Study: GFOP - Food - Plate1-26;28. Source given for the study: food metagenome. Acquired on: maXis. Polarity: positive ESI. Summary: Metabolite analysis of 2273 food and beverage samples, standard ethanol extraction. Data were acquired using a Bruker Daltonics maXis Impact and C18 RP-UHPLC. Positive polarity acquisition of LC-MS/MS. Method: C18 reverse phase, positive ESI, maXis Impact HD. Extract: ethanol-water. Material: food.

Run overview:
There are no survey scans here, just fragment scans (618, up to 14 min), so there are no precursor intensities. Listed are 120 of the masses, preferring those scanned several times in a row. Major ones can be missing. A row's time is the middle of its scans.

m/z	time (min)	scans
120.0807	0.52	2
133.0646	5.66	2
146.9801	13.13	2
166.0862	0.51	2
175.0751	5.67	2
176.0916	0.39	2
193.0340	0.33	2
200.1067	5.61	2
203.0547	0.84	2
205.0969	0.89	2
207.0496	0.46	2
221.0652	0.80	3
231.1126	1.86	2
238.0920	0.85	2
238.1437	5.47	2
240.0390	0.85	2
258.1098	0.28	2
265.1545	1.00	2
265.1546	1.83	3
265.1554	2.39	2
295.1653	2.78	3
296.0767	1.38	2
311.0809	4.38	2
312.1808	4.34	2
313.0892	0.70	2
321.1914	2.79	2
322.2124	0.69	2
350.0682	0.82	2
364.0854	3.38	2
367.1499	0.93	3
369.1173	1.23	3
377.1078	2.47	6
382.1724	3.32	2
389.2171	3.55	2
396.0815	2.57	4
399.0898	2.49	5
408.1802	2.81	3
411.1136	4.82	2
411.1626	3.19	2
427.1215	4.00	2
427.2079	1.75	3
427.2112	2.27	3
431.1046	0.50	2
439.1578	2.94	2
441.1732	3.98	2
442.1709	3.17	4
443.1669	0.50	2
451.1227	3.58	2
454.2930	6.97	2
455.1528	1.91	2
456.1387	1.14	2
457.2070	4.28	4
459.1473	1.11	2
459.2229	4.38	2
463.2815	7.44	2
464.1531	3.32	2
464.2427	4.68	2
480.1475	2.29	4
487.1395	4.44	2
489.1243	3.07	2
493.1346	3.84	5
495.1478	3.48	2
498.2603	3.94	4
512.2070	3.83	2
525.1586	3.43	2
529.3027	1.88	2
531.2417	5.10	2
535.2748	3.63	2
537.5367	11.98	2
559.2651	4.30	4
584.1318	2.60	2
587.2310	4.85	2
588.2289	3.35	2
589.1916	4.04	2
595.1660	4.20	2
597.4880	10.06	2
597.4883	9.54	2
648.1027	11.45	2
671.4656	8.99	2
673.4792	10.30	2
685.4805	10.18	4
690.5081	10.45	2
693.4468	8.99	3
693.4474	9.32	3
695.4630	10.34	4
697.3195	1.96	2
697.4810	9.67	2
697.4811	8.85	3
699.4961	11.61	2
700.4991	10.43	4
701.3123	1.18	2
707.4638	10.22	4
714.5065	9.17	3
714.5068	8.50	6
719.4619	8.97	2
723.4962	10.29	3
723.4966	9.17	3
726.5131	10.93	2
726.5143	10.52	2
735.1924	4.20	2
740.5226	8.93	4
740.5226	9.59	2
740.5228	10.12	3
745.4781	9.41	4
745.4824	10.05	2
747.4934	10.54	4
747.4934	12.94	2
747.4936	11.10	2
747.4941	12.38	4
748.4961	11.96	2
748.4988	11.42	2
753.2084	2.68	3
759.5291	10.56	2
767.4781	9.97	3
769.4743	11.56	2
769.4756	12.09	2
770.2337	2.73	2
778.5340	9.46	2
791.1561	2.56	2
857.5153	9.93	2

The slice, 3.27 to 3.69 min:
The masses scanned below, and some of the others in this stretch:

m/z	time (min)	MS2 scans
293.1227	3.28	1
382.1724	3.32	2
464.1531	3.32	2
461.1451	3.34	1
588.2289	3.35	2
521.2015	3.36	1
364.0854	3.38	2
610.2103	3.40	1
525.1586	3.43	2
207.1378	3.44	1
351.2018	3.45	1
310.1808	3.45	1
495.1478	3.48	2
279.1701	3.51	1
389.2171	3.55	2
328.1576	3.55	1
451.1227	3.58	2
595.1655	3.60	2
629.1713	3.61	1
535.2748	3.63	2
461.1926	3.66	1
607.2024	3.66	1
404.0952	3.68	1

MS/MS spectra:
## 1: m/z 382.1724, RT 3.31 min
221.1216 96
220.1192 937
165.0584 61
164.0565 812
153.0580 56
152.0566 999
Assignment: Likely formula C16H23N5O6 ([M+H]+, ion C16H24N5O6+).
Fragment ions: 152.0566 = C5H6N5O+; 164.0565 = C6H6N5O+; 220.1192 = C10H14N5O+

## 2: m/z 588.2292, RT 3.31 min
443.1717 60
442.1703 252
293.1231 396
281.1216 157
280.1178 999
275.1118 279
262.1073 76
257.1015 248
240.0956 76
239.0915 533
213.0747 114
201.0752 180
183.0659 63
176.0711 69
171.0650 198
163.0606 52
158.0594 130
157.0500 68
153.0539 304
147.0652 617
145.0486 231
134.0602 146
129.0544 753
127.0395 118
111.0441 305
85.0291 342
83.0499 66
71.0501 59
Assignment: The ion is C26H38NO14+.
Fragment ions: 83.0499 = C5H7O+; 85.0291 = C4H5O2+; 111.0441 = C6H7O2+; 127.0395 = C6H7O3+; 129.0544 = C6H9O3+; 134.0602 = C8H8NO+; 145.0486 = C6H9O4+; 147.0652 = C6H11O4+; 153.0539 = C8H9O3+; 157.0500 = C7H9O4+; 158.0594 = C10H8NO+; 163.0606 = C6H11O5+; 171.0650 = C8H11O4+; 176.0711 = C10H10NO2+; 183.0659 = C9H11O4+; 201.0752 = C9H13O5+; 213.0747 = C10H13O5+; 239.0915 = C12H15O5+; 257.1015 = C12H17O6+; 262.1073 = C14H16NO4+; 275.1118 = C12H19O7+; 280.1178 = C14H18NO5+; 293.1231 = C12H21O8+; 442.1703 = C20H28NO10+

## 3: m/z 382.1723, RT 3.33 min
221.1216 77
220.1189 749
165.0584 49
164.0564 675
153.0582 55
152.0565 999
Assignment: Likely formula C16H23N5O6 ([M+H]+, ion C16H24N5O6+).
Fragment ions: 152.0565 = C5H6N5O+; 164.0564 = C6H6N5O+; 220.1189 = C10H14N5O+

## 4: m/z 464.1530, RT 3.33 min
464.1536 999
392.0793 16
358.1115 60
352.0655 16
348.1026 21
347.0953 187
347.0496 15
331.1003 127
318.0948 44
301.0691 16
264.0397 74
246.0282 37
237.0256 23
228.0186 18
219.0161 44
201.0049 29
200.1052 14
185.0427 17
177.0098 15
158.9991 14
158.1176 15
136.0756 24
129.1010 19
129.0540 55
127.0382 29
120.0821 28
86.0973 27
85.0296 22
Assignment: Likely formula C20H27NO10 ([M+Na]+, ion C20H27NNaO10+). Likely class: Organooxygen compounds.
Fragment ions: 86.0973 = C5H12N+; 127.0382 = C6H7O3+; 129.0540 = C6H9O3+; 136.0756 = C8H10NO+; 158.1176 = C8H16NO2+; 185.0427 = C6H10NaO5+; 200.1052 = C11H15NNaO+; 237.0256 = C10H7NO6+•; 301.0691 = C14H14NaO6+; 318.0948 = C14H17NNaO6+; 331.1003 = C12H20NaO9+; 352.0655 = C15H14NO9+; 464.1536 = C20H27NNaO10+ (precursor)
Ranked candidates for C20H27NO10 [M+Na]+: Mandelonitrile rutinoside, CC1OC(OCC2OC(OC(C#N)c3ccccc3)C(O)C(O)C2O)C(O)C(O)C1O: 15%; CC1OC(OC2C(OC(C#N)c3ccccc3)OC(CO)C(O)C2O)C(O)C(O)C1O (in silico): 14%; other: 71%

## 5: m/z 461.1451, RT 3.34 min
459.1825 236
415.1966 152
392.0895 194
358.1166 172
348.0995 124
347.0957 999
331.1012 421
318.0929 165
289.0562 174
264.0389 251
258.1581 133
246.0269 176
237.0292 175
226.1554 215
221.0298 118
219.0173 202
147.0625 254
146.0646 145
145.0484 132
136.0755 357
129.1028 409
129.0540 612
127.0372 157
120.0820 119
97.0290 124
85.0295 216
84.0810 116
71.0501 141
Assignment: Fragments with one fitting formula: 136.0755 C8H10NO+, 129.1028 C6H13N2O+, 97.0290 C5H5O2+, 84.0810 C5H10N+. Often a marker: 136.0755 (tyrosine immonium); isomers are possible. Formula: undetermined. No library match.

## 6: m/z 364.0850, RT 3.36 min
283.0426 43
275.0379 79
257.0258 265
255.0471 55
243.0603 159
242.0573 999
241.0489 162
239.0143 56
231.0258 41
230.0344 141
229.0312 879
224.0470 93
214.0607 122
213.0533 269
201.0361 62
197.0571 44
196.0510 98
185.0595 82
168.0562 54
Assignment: Tentative composition C17H18NO6S+.
Fragment ions: 185.0595 = C12H9O2+; 201.0361 = C12H9OS+; 229.0312 = C13H9O2S+; 241.0489 = C14H9O4+; 242.0573 = C14H10O4+•; 255.0471 = C15H11O2S+; 257.0258 = C14H9O3S+; 275.0379 = C14H11O4S+ (C3H7NO2 lost); 283.0426 = C16H11O3S+

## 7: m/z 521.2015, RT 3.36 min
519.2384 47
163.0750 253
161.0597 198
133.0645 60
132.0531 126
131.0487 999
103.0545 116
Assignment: The ion is C26H33O11+.
Fragment ions: 103.0545 = C8H7+; 131.0487 = C9H7O+; 133.0645 = C9H9O+; 161.0597 = C10H9O2+; 163.0750 = C10H11O2+

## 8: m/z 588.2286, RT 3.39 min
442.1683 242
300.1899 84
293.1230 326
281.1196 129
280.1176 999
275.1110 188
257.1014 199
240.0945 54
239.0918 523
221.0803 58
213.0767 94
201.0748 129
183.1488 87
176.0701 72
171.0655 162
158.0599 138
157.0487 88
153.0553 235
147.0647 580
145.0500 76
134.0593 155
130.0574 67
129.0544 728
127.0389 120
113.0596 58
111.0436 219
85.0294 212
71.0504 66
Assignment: Likely formula C26H37NO14 ([M+H]+, ion C26H38NO14+).
Fragment ions: 111.0436 = C6H7O2+; 113.0596 = C6H9O2+; 127.0389 = C6H7O3+; 129.0544 = C6H9O3+; 134.0593 = C8H8NO+; 145.0500 = C6H9O4+; 147.0647 = C6H11O4+; 153.0553 = C8H9O3+; 157.0487 = C7H9O4+; 158.0599 = C10H8NO+; 171.0655 = C8H11O4+; 176.0701 = C10H10NO2+; 201.0748 = C9H13O5+; 221.0803 = C12H13O4+; 239.0918 = C12H15O5+; 257.1014 = C12H17O6+; 275.1110 = C12H19O7+; 280.1176 = C14H18NO5+; 293.1230 = C12H21O8+

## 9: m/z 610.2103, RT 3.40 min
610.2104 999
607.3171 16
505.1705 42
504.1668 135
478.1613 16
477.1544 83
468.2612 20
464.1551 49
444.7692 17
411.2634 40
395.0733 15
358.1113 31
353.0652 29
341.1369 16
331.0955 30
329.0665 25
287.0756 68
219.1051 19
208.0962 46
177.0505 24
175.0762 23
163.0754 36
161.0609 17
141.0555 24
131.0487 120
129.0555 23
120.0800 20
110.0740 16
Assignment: Elutes with scan 8, and the two masses fit one molecule, C26H37NO14, as [M+H]+ there and [M+Na]+ here. The ion is then C26H37NNaO14+.
Fragment ions: 120.0800 = C8H10N+; 129.0555 = C7H8NNa+•; 131.0487 = C9H7O+; 141.0555 = C8H8NNa+•; 163.0754 = C10H11O2+; 208.0962 = C11H14NO3+; 287.0756 = C12H15O8+; 329.0665 = C17H13O7+; 331.0955 = C21H15O4+; 464.1551 = C22H26NO10+; 504.1668 = C19H31NNaO13+; 610.2104 = C26H37NNaO14+ (precursor)

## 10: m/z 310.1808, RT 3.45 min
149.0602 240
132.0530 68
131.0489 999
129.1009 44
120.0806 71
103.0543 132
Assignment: Tentative composition C20H24NO2+.
Fragment ions: 103.0543 = C8H7+; 120.0806 = C8H10N+; 131.0489 = C9H7O+; 149.0602 = C9H9O2+

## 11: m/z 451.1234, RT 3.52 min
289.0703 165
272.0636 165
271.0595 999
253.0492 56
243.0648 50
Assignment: The ion is C21H23O11+.
Fragment ions: 243.0648 = C14H11O4+; 253.0492 = C15H9O4+; 271.0595 = C15H11O5+; 289.0703 = C15H13O6+

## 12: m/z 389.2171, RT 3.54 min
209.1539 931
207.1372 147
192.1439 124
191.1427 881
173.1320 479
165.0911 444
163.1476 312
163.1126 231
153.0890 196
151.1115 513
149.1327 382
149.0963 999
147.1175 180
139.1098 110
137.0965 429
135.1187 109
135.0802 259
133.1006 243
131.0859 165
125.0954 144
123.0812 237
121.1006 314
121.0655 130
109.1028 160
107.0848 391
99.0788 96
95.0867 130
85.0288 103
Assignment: Likely formula C19H32O8 ([M+H]+, ion C19H33O8+).
Fragment ions: 85.0288 = C4H5O2+; 107.0848 = C8H11+; 121.0655 = C8H9O+; 121.1006 = C9H13+; 123.0812 = C8H11O+; 125.0954 = C8H13O+; 131.0859 = C10H11+; 133.1006 = C10H13+; 135.0802 = C9H11O+; 137.0965 = C9H13O+; 147.1175 = C11H15+; 149.0963 = C10H13O+; 149.1327 = C11H17+; 151.1115 = C10H15O+; 163.1476 = C12H19+; 165.0911 = C10H13O2+; 173.1320 = C13H17+; 191.1427 = C13H19O+; 207.1372 = C13H19O2+; 209.1539 = C13H21O2+

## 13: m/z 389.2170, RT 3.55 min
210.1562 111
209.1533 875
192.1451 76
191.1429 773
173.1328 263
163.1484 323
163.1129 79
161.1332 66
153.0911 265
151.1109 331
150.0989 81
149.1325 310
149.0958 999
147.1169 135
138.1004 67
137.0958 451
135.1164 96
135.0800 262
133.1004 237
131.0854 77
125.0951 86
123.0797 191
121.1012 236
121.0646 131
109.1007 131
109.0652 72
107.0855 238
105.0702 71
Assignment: Likely formula C19H32O8 ([M+H]+, ion C19H33O8+).
Fragment ions: 105.0702 = C8H9+; 107.0855 = C8H11+; 109.0652 = C7H9O+; 109.1007 = C8H13+; 121.0646 = C8H9O+; 121.1012 = C9H13+; 123.0797 = C8H11O+; 125.0951 = C8H13O+; 131.0854 = C10H11+; 133.1004 = C10H13+; 135.0800 = C9H11O+; 135.1164 = C10H15+; 137.0958 = C9H13O+; 147.1169 = C11H15+; 149.0958 = C10H13O+; 149.1325 = C11H17+; 151.1109 = C10H15O+; 153.0911 = C9H13O2+; 161.1332 = C12H17+; 163.1484 = C12H19+; 173.1328 = C13H17+; 191.1429 = C13H19O+; 209.1533 = C13H21O2+

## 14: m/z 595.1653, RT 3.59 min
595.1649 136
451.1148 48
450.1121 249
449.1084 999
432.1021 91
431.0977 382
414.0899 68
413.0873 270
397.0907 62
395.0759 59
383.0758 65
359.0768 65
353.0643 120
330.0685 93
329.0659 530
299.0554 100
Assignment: The ion is C27H31O15+.
Fragment ions: 299.0554 = C16H11O6+; 329.0659 = C17H13O7+; 353.0643 = C19H13O7+; 359.0768 = C18H15O8+; 383.0758 = C20H15O8+; 397.0907 = C21H17O8+; 413.0873 = C21H17O9+; 431.0977 = C21H19O10+; 449.1084 = C21H21O11+; 595.1649 = C27H31O15+ (precursor)

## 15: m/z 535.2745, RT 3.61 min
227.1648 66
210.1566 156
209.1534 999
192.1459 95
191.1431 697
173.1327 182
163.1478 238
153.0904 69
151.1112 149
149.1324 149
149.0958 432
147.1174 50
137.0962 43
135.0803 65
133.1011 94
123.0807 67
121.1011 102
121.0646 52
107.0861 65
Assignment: The ion is C25H43O12+. Likely class: Fatty Acyls.
Fragment ions: 107.0861 = C8H11+; 121.0646 = C8H9O+; 121.1011 = C9H13+; 123.0807 = C8H11O+; 133.1011 = C10H13+; 135.0803 = C9H11O+; 137.0962 = C9H13O+; 147.1174 = C11H15+; 149.0958 = C10H13O+; 149.1324 = C11H17+; 151.1112 = C10H15O+; 153.0904 = C9H13O2+; 163.1478 = C12H19+; 173.1327 = C13H17+; 191.1431 = C13H19O+; 209.1534 = C13H21O2+; 227.1648 = C13H23O3+

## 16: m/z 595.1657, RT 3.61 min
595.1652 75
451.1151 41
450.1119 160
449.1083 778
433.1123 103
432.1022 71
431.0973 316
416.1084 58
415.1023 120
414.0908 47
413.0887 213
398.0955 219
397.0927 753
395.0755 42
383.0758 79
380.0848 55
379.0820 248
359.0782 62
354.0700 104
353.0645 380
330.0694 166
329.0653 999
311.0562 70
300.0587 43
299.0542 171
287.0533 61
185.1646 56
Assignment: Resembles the [M+H]+ spectrum of Vitexin-2''-O-rhamnoside (CC1OC(OC2C(c3c(O)cc(O)c4c(=O)cc(-c5ccc(O)cc5)oc34)OC(CO)C(O)C2O)C(O)C(O)C1O, m/z 579.1708); the precursor differs by +O. Likely C27H30O15, observed as [M+H]+. Likely change: an extra oxygen (hydroxylated or oxidized form). Treat the relationship as a lead only.
Fragment ions: 299.0542 = C16H11O6+; 329.0653 = C17H13O7+; 353.0645 = C19H13O7+; 383.0758 = C20H15O8+; 397.0927 = C21H17O8+; 415.1023 = C21H19O9+; 431.0973 = C21H19O10+; 433.1123 = C21H21O10+; 449.1083 = C21H21O11+; 595.1652 = C27H31O15+ (precursor)

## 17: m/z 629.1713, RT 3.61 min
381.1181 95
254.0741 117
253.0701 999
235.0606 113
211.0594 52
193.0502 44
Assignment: Tentative composition C27H33O17+.
Fragment ions: 193.0502 = C10H9O4+; 211.0594 = C10H11O5+; 235.0606 = C12H11O5+; 253.0701 = C12H13O6+; 381.1181 = C18H21O9+
Ranked candidates for C27H32O17 [M+H]+: COc1cc(C(=O)OCC2(O)COC(OC3C(Oc4ccc(O)c(C(=O)O)c4)OC(CO)C(O)C3O)C2O)cc(OC)c1O: 22%; other: 78%

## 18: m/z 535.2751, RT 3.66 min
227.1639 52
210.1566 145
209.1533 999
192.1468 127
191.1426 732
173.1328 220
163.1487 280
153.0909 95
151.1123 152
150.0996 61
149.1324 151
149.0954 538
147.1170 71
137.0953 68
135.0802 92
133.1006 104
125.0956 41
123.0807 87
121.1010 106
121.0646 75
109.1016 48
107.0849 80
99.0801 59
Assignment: The ion is C25H43O12+.
Fragment ions: 99.0801 = C6H11O+; 107.0849 = C8H11+; 109.1016 = C8H13+; 121.0646 = C8H9O+; 121.1010 = C9H13+; 123.0807 = C8H11O+; 125.0956 = C8H13O+; 133.1006 = C10H13+; 135.0802 = C9H11O+; 137.0953 = C9H13O+; 147.1170 = C11H15+; 149.0954 = C10H13O+; 149.1324 = C11H17+; 151.1123 = C10H15O+; 153.0909 = C9H13O2+; 163.1487 = C12H19+; 173.1328 = C13H17+; 191.1426 = C13H19O+; 209.1533 = C13H21O2+; 227.1639 = C13H23O3+

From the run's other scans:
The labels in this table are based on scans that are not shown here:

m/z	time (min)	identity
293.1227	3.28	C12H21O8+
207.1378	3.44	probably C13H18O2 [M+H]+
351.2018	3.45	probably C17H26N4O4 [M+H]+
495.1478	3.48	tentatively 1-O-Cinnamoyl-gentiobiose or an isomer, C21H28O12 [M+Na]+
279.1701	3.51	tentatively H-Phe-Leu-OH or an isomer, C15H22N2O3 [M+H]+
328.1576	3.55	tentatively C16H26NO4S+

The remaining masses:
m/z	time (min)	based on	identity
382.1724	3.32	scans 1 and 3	probably C16H23N5O6 [M+H]+
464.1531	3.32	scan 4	probably C20H27NO10 [M+Na]+
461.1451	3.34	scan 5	unlabelled
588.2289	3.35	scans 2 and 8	probably C26H37NO14 [M+H]+
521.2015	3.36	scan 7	C26H33O11+
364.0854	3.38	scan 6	tentatively C17H18NO6S+
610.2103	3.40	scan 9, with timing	probably [M+Na]+ of the molecule that gives 588.2289 (C26H37NO14)
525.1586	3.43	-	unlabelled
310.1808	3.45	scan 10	tentatively C20H24NO2+
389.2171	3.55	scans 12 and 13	probably C19H32O8 [M+H]+
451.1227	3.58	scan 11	C21H23O11+
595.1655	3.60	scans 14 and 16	probably C27H30O15 [M+H]+
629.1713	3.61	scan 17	tentatively C27H33O17+
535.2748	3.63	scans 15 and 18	C25H43O12+
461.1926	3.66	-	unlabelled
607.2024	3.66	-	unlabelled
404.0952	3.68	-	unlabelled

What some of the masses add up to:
- At 3.35 min, 2 masses probably come from one molecule, C26H37NO14: 588.2289 [M+H]+ and 610.2103 [M+Na]+.